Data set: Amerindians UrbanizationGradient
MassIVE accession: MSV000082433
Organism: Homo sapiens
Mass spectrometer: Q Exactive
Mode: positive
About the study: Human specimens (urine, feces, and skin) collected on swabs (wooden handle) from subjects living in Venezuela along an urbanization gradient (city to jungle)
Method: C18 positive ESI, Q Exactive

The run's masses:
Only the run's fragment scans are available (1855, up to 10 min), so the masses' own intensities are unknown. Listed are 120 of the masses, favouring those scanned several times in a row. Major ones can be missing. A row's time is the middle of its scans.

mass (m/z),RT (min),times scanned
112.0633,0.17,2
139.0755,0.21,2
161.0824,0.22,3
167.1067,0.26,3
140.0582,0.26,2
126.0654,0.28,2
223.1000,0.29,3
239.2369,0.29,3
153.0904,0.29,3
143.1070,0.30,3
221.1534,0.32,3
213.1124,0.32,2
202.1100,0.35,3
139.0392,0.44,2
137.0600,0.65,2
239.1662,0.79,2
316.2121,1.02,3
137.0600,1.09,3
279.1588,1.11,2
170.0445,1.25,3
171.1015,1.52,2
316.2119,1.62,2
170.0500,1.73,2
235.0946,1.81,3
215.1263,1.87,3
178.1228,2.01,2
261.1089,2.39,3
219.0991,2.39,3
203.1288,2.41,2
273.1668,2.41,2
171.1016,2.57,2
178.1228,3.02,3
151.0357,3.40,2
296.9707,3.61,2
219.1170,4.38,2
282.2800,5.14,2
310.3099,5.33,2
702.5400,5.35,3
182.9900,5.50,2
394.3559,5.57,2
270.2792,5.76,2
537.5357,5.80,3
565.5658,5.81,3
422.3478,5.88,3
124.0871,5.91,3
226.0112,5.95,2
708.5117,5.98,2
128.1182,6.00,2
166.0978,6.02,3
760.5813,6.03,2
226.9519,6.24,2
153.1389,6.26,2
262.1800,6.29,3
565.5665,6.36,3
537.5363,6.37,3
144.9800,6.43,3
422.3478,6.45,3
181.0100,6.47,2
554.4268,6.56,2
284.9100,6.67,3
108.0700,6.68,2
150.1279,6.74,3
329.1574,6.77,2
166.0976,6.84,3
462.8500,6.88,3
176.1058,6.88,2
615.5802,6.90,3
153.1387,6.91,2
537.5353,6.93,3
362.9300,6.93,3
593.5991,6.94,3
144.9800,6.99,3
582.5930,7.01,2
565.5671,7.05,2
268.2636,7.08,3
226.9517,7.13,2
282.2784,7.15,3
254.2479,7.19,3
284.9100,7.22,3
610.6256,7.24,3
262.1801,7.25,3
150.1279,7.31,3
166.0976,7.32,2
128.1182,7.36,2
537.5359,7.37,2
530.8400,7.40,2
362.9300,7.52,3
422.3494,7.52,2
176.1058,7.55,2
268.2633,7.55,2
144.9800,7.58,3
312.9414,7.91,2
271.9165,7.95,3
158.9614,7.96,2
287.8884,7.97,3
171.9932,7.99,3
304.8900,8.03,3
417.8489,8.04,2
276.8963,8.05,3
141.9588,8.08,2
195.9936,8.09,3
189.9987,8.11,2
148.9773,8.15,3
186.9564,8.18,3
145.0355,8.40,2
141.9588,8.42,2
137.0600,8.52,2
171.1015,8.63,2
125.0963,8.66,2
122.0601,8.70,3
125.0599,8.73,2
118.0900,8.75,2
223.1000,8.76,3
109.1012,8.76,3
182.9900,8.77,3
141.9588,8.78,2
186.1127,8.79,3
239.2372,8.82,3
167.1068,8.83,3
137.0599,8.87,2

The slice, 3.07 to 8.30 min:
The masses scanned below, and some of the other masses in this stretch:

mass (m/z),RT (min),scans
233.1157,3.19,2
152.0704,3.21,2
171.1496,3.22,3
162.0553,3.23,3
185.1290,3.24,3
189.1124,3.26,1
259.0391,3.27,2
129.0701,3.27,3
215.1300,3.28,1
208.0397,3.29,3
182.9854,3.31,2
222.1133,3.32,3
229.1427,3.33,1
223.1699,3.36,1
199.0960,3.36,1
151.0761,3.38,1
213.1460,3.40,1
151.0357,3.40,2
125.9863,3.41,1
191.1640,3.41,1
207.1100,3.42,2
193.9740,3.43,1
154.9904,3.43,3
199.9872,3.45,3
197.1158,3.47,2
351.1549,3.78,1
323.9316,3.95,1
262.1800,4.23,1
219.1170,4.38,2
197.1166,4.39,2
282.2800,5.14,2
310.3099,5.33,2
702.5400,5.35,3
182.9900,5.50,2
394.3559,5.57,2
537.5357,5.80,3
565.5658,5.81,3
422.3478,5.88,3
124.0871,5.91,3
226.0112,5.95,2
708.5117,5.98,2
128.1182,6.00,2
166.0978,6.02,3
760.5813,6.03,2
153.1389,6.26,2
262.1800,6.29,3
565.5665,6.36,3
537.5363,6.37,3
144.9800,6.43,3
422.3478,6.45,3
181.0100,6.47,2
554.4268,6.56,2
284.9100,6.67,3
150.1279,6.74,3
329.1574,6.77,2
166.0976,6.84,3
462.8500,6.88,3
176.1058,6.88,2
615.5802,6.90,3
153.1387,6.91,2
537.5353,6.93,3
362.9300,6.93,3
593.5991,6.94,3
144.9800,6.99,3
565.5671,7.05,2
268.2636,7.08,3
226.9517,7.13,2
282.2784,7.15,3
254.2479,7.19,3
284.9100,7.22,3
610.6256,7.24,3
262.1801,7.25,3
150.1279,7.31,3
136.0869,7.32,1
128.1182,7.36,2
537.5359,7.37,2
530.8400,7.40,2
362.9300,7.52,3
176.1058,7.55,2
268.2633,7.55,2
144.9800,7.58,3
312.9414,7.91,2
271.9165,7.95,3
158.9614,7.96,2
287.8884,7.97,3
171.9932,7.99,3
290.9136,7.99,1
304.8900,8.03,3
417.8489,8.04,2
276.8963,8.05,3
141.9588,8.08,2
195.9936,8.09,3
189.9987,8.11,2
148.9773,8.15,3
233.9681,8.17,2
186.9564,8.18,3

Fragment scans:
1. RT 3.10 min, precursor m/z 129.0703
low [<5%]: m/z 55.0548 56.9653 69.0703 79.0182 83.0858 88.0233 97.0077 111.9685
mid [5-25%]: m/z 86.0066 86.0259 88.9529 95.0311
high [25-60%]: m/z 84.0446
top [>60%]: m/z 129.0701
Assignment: Ion formula probably C10H9+.

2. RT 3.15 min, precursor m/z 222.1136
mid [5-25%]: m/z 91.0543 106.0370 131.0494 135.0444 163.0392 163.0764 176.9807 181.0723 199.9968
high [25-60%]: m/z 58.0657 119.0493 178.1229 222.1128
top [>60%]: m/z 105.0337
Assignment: Composition C12H16NO3+; not identified further. This scan alone may not settle the call.
Candidates for C12H16NO3 [M]+, with the chance of each: C[N+](C)(C)CC(=O)c1ccc(C(=O)O)cc1 (in silico): 0.08 | C[N+](C)(C)C(C(=O)O)C(=O)c1ccccc1 (in silico): 0.08 | other: 0.84
Peak assignments: 222.1128 = C12H16NO3+ precursor | 178.1229 = C11H16NO+ (loss of CO2) | 163.0764 = C10H11O2+ (loss of C2H5NO) | 163.0392 = C9H7O3+ (loss of C3H9N) | 135.0444 = C8H7O2+ (loss of C4H9NO) | 131.0494 = C9H7O+ (loss of C3H9NO2) | 119.0493 = C8H7O+ (loss of C4H9NO2) | 105.0337 = C7H5O+ (loss of C5H11NO2) | 91.0543 = C7H7+ (loss of C5H9NO3) | 58.0657 = C3H8N+ (loss of C9H8O3)

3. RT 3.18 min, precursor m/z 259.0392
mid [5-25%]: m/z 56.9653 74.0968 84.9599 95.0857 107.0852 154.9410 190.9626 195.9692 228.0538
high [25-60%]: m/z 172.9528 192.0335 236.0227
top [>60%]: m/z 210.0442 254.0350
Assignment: Likely metal adduct ion.

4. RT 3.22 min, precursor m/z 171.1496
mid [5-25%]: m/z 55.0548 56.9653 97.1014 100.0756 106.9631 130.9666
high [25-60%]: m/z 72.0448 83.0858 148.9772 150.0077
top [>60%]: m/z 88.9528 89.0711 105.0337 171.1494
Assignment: Ion formula probably C9H19N2O+.

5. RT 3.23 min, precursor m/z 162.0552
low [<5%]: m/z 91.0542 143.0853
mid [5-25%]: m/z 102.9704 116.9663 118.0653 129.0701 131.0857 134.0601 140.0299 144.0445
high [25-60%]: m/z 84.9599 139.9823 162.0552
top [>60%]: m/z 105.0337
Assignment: Ion formula probably C9H8NO2+.
Peak assignments: 162.0552 = C9H8NO2+ precursor | 144.0445 = C9H6NO+ (loss of H2O) | 134.0601 = C8H8NO+ (loss of CO) | 118.0653 = C8H8N+ (loss of CO2) | 105.0337 = C7H5O+ (loss of C2H3NO) | 91.0542 = C7H7+ (loss of C2HNO2)

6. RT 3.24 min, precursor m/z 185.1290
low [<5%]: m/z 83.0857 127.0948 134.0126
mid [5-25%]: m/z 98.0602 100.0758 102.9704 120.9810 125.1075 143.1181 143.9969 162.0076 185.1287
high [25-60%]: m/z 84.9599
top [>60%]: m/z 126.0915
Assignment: Likely formula C9H16N2O2 ([M+H]+, ion C9H17N2O2+).
Candidates for C9H16N2O2 [M+H]+, with the chance of each: N-[3-(2-oxopyrrolidin-1-yl)propyl]acetamide, CC(=O)NCCCN1CCCC1=O: 0.51 | other: 0.49
Peak assignments: 185.1287 = C9H17N2O2+ precursor | 143.1181 = C7H15N2O+ (loss of C2H2O) | 126.0915 = C7H12NO+ (loss of C2H5NO) | 125.1075 = C7H13N2+ (loss of C2H4O2) | 100.0758 = C5H10NO+ (loss of C4H7NO) | 98.0602 = C5H8NO+ (loss of C4H9NO)

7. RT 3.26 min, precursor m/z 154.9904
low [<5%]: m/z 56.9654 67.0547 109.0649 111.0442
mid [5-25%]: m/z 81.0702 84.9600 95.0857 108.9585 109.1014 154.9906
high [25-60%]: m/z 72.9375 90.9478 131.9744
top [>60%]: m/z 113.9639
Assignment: Likely inorganic or metal-containing ion.

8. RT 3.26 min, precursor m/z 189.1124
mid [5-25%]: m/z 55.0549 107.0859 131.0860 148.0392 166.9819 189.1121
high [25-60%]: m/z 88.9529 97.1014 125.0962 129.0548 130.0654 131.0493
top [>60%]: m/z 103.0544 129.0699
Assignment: Likely formula C9H16O4 ([M+H]+, ion C9H17O4+).

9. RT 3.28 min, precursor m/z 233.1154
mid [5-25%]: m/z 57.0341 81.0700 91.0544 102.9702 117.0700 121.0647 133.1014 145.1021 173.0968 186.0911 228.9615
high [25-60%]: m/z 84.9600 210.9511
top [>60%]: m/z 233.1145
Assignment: Composition C12H18NaO3+; not identified further. Another ion of the same compound would help confirm this.

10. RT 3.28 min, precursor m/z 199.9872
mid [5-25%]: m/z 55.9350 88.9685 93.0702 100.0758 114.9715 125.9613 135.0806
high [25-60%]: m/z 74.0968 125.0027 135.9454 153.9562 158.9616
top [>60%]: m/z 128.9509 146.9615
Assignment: Likely inorganic or metal-containing ion.

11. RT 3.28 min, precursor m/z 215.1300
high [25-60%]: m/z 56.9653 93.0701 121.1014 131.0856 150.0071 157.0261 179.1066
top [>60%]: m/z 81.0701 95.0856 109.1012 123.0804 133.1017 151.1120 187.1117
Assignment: Low-mass fragments fit 151.1120 C10H15O+, 121.1014 C9H13+, 109.1012 C8H13+, 95.0856 C7H11+, 93.0701 C7H9+, 81.0701 C6H9+.

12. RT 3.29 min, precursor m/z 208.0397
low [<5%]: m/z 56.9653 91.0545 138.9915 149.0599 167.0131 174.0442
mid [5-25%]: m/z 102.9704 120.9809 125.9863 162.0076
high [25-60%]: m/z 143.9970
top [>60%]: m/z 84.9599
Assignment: Likely calcium adduct ion: CaC7H10N3O2+.

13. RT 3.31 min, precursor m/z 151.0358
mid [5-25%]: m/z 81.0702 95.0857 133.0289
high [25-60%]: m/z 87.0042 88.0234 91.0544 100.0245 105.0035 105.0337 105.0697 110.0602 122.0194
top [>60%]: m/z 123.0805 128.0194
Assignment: Unknown.

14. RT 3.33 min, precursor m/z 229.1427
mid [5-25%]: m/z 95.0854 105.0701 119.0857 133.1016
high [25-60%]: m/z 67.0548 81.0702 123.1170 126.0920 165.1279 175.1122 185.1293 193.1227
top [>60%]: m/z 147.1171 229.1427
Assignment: Tentatively the lipid FA 12:2;O2 (C12H20O4, [M+H]+).
Peak assignments: 229.1427 = C12H21O4+ precursor | 193.1227 = C12H17O2+ (loss of 2 H2O) | 175.1122 = C12H15O+ (loss of 3 H2O) | 165.1279 = C11H17O+ (loss of CH2O2 + H2O) | 147.1171 = C11H15+ | 133.1016 = C10H13+ | 123.1170 = C9H15+ (loss of C3H6O4) | 119.0857 = C9H11+ | 105.0701 = C8H9+ | 95.0854 = C7H11+ (loss of C5H10O4) | 81.0702 = C6H9+ (loss of C6H12O4) | 67.0548 = C5H7+ (loss of C7H14O4)

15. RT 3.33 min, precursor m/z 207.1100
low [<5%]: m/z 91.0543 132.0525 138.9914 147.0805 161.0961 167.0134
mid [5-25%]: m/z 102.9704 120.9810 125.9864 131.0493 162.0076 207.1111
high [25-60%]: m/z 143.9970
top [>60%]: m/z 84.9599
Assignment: Ion formula probably C9H16N2NaO2+. Another ion of the same compound would help confirm this. Much of the strong signal is not assigned to this ion.

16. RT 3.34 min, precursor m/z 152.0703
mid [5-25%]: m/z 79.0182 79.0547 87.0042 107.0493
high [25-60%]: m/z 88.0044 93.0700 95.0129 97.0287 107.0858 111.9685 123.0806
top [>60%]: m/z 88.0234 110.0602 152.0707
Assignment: Ion formula probably C8H10NO2+. This scan alone may not settle the call.

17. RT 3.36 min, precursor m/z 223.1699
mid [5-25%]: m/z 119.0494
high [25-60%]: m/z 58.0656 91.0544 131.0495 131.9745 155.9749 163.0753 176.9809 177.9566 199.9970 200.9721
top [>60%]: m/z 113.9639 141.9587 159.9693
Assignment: Composition C14H23O2+; not identified further. This scan alone may not settle the call. Much of the strong signal is not assigned to this ion.

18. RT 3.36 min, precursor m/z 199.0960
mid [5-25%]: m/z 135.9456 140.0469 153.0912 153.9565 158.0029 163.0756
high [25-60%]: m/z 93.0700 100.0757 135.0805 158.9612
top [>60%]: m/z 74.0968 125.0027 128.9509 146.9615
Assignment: Ion formula probably C10H15O4+. This scan alone may not settle the call. Much of the strong signal is not assigned to this ion.

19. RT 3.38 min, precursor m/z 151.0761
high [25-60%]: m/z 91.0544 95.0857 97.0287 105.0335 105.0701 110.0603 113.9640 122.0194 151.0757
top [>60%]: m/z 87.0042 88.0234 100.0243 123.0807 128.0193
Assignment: Composition C9H11O2+; not identified further. May be an in-source fragment. Much of the strong signal is not assigned to this ion.

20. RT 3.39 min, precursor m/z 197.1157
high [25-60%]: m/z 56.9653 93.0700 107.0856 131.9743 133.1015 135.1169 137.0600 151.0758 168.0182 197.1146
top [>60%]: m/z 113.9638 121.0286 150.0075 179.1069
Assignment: Low-mass fragments fit 135.1169 C10H15+, 133.1015 C10H13+, 107.0856 C8H11+, 93.0700 C7H9+.

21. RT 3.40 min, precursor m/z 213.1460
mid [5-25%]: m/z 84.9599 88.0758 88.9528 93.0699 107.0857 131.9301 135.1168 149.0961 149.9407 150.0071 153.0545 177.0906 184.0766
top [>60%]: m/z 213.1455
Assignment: No annotation.

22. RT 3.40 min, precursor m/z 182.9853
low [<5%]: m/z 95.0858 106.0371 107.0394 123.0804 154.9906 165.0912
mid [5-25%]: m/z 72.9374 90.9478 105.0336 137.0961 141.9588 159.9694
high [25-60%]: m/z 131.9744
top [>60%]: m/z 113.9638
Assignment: Likely iron adduct ion: FeC5H7N2O2+. This scan alone may not settle the call.

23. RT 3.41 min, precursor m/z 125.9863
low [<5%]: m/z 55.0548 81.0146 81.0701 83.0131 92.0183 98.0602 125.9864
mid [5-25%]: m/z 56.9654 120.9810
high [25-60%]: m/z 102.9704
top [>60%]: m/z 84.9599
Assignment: Likely calcium adduct ion: CaC3H4NO2+.

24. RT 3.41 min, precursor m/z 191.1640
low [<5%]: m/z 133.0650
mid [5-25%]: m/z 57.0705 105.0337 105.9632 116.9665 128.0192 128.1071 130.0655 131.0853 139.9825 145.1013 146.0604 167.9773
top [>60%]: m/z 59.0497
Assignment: Likely formula C10H22O3 ([M+H]+, ion C10H23O3+). Class: Organooxygen compounds.
Peak assignments: 59.0497 = C3H7O+ (loss of C7H16O2) | 57.0705 = C4H9+ (loss of C6H14O3)

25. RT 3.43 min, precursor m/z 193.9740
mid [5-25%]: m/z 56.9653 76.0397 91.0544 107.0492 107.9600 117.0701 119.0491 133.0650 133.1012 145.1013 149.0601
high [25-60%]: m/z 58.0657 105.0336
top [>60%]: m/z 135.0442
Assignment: No confident match or formula.

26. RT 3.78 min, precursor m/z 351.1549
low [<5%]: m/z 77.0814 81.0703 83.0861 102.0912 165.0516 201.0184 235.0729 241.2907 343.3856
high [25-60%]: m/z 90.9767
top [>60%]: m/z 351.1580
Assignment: Low-mass fragments fit 83.0861 C6H11+, 81.0703 C6H9+.

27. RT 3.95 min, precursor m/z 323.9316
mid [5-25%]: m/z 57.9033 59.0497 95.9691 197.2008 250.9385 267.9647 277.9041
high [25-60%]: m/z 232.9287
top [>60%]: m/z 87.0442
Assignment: Low-mass fragments fit 87.0442 C4H7O2+, 59.0497 C3H7O+.

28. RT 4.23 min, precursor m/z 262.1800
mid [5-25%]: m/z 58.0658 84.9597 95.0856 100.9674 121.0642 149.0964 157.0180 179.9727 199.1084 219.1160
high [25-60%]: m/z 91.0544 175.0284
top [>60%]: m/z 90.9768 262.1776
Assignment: Low-mass fragments fit 149.0964 C10H13O+, 95.0856 C7H11+, 91.0544 C7H7+, 58.0658 C3H8N+. Commonly read as 91.0544 (benzyl or tropylium), though other structures fit.

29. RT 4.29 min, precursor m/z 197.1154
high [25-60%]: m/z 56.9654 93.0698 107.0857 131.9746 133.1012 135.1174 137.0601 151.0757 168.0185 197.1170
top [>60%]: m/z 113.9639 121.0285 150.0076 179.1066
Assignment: Low-mass fragments fit 133.1012 C10H13+, 107.0857 C8H11+, 93.0698 C7H9+.

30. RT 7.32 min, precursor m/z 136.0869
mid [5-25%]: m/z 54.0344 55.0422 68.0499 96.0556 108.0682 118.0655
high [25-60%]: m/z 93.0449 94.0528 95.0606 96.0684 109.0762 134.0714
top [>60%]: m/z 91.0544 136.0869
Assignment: Composition C7H10N3+; not identified further.
Peak assignments: 136.0869 = C7H10N3+ precursor | 109.0762 = C6H9N2+ (loss of HCN) | 108.0682 = C6H8N2+• | 95.0606 = C5H7N2+ (loss of C2H3N) | 94.0528 = C5H6N2+• | 93.0449 = C5H5N2+ (loss of C2H5N) | 68.0499 = C4H6N+ (loss of C3H4N2) | 54.0344 = C3H4N+ (loss of C4H6N2)

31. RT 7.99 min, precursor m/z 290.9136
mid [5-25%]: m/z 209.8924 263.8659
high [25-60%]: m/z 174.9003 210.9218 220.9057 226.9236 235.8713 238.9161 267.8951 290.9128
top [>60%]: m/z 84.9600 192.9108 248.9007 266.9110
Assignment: Likely inorganic or metal-containing ion.

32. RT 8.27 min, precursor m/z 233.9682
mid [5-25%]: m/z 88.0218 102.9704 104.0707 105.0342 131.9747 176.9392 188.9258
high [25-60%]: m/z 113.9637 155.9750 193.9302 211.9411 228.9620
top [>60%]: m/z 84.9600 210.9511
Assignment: Likely inorganic or metal-containing ion.

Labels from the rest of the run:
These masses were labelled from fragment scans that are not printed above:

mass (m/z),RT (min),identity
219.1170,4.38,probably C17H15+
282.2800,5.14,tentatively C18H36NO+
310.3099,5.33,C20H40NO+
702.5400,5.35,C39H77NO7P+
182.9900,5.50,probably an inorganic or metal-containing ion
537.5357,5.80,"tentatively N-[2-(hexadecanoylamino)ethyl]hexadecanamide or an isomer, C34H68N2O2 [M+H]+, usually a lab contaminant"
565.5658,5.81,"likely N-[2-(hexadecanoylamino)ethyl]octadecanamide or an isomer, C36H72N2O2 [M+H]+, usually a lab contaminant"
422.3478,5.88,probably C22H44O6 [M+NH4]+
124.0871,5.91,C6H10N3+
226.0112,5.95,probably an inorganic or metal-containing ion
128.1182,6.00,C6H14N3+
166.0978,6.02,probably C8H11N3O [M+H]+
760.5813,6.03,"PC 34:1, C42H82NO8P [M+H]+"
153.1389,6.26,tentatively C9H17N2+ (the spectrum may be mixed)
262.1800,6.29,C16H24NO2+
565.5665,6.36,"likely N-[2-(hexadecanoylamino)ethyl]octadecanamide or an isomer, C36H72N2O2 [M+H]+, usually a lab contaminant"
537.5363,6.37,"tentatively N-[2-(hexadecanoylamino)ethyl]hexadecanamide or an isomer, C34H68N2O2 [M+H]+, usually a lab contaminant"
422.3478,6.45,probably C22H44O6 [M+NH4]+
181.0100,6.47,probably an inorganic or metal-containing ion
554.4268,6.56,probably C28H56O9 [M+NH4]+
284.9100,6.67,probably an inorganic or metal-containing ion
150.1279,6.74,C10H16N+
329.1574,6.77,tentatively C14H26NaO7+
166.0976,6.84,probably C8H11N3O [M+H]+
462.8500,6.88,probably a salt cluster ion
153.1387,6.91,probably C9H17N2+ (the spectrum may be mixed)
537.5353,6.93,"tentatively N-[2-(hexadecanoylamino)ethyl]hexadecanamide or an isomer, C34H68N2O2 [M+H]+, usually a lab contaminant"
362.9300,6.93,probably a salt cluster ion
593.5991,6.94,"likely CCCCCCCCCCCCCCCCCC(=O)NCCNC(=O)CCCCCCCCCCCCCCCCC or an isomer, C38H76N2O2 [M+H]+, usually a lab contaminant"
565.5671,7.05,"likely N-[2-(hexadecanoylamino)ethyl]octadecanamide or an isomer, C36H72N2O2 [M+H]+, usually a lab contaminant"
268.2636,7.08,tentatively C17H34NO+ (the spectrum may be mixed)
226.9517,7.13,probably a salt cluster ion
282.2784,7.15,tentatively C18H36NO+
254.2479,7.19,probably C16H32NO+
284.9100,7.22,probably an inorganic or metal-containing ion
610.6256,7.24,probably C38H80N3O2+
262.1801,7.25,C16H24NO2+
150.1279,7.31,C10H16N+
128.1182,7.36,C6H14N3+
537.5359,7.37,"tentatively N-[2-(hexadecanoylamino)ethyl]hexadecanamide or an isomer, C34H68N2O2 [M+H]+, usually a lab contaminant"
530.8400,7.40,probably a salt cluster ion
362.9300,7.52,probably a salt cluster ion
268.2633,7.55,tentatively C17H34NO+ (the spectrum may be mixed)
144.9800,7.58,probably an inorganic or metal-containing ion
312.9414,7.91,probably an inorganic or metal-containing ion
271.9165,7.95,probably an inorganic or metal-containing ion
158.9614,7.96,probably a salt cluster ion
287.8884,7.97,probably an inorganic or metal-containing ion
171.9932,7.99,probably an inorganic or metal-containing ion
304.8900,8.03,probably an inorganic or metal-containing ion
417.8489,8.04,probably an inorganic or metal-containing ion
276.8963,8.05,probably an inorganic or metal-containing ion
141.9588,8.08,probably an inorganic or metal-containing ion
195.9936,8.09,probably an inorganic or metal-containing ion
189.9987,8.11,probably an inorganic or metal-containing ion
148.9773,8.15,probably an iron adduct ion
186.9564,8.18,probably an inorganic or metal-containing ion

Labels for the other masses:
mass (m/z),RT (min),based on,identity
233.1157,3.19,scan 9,probably C12H18NaO3+
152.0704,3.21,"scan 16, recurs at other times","tentatively C8H10NO2+ (perhaps background, or a peak's tail)"
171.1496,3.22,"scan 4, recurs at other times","tentatively C9H19N2O+ (perhaps background, or a peak's tail)"
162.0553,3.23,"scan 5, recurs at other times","tentatively C9H8NO2+ (perhaps background, or a peak's tail)"
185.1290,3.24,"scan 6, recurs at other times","probably C9H16N2O2 [M+H]+ (perhaps background, or a peak's tail)"
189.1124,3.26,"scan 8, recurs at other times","probably C9H16O4 [M+H]+ (perhaps background, or a peak's tail)"
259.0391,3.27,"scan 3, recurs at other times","probably a metal adduct ion (perhaps background, or a peak's tail)"
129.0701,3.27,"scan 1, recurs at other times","tentatively C10H9+ (perhaps background, or a peak's tail)"
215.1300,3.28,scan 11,not assigned
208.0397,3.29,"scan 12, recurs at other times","probably a calcium adduct ion (perhaps background, or a peak's tail)"
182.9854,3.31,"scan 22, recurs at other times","probably an iron adduct ion (perhaps background, or a peak's tail)"
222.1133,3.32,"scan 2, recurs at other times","probably C12H16NO3+ (perhaps background, or a peak's tail)"
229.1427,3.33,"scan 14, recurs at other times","tentatively FA 12:2;O2, C12H20O4 [M+H]+ (perhaps background, or a peak's tail)"
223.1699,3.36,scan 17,probably C14H23O2+ (the spectrum may be mixed)
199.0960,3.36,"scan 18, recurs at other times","tentatively C10H15O4+ (the spectrum may be mixed) (perhaps background, or a peak's tail)"
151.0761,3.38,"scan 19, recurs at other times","probably C9H11O2+ (the spectrum may be mixed) (perhaps background, or a peak's tail)"
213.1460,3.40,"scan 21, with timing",probably [M+Na]+ of the molecule that gives 191.1640 (C10H22O3)
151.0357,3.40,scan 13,not assigned
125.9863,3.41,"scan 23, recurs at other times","probably a calcium adduct ion (perhaps background, or a peak's tail)"
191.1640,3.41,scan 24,probably C10H22O3 [M+H]+
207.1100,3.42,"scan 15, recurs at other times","tentatively C9H16N2NaO2+ (the spectrum may be mixed) (perhaps background, or a peak's tail)"
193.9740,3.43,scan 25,not assigned
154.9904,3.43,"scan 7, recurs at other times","probably an inorganic or metal-containing ion (perhaps background, or a peak's tail)"
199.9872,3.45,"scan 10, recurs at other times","probably an inorganic or metal-containing ion (perhaps background, or a peak's tail)"
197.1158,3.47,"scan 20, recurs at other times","not assigned (perhaps background, or a peak's tail)"
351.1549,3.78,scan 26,not assigned
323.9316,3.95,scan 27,not assigned
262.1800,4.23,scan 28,not assigned
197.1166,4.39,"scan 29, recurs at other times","not assigned (perhaps background, or a peak's tail)"
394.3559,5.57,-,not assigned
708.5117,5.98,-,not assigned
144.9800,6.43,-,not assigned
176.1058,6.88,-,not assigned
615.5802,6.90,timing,"probably [M+Na]+ of the molecule that gives 593.5991 (C38H76N2O2), usually a lab contaminant"
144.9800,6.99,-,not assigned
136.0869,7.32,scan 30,C7H10N3+
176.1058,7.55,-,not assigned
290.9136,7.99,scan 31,probably an inorganic or metal-containing ion
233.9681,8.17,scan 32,probably an inorganic or metal-containing ion

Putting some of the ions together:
- At 3.41 min, 2 masses probably come from one molecule, C10H22O3: 191.1640 [M+H]+ and 213.1460 [M+Na]+.
- At 6.94 min, 2 masses probably come from one molecule, likely CCCCCCCCCCCCCCCCCC(=O)NCCNC(=O)CCCCCCCCCCCCCCCCC or an isomer (C38H76N2O2), usually a lab contaminant: 593.5991 [M+H]+ and 615.5802 [M+Na]+.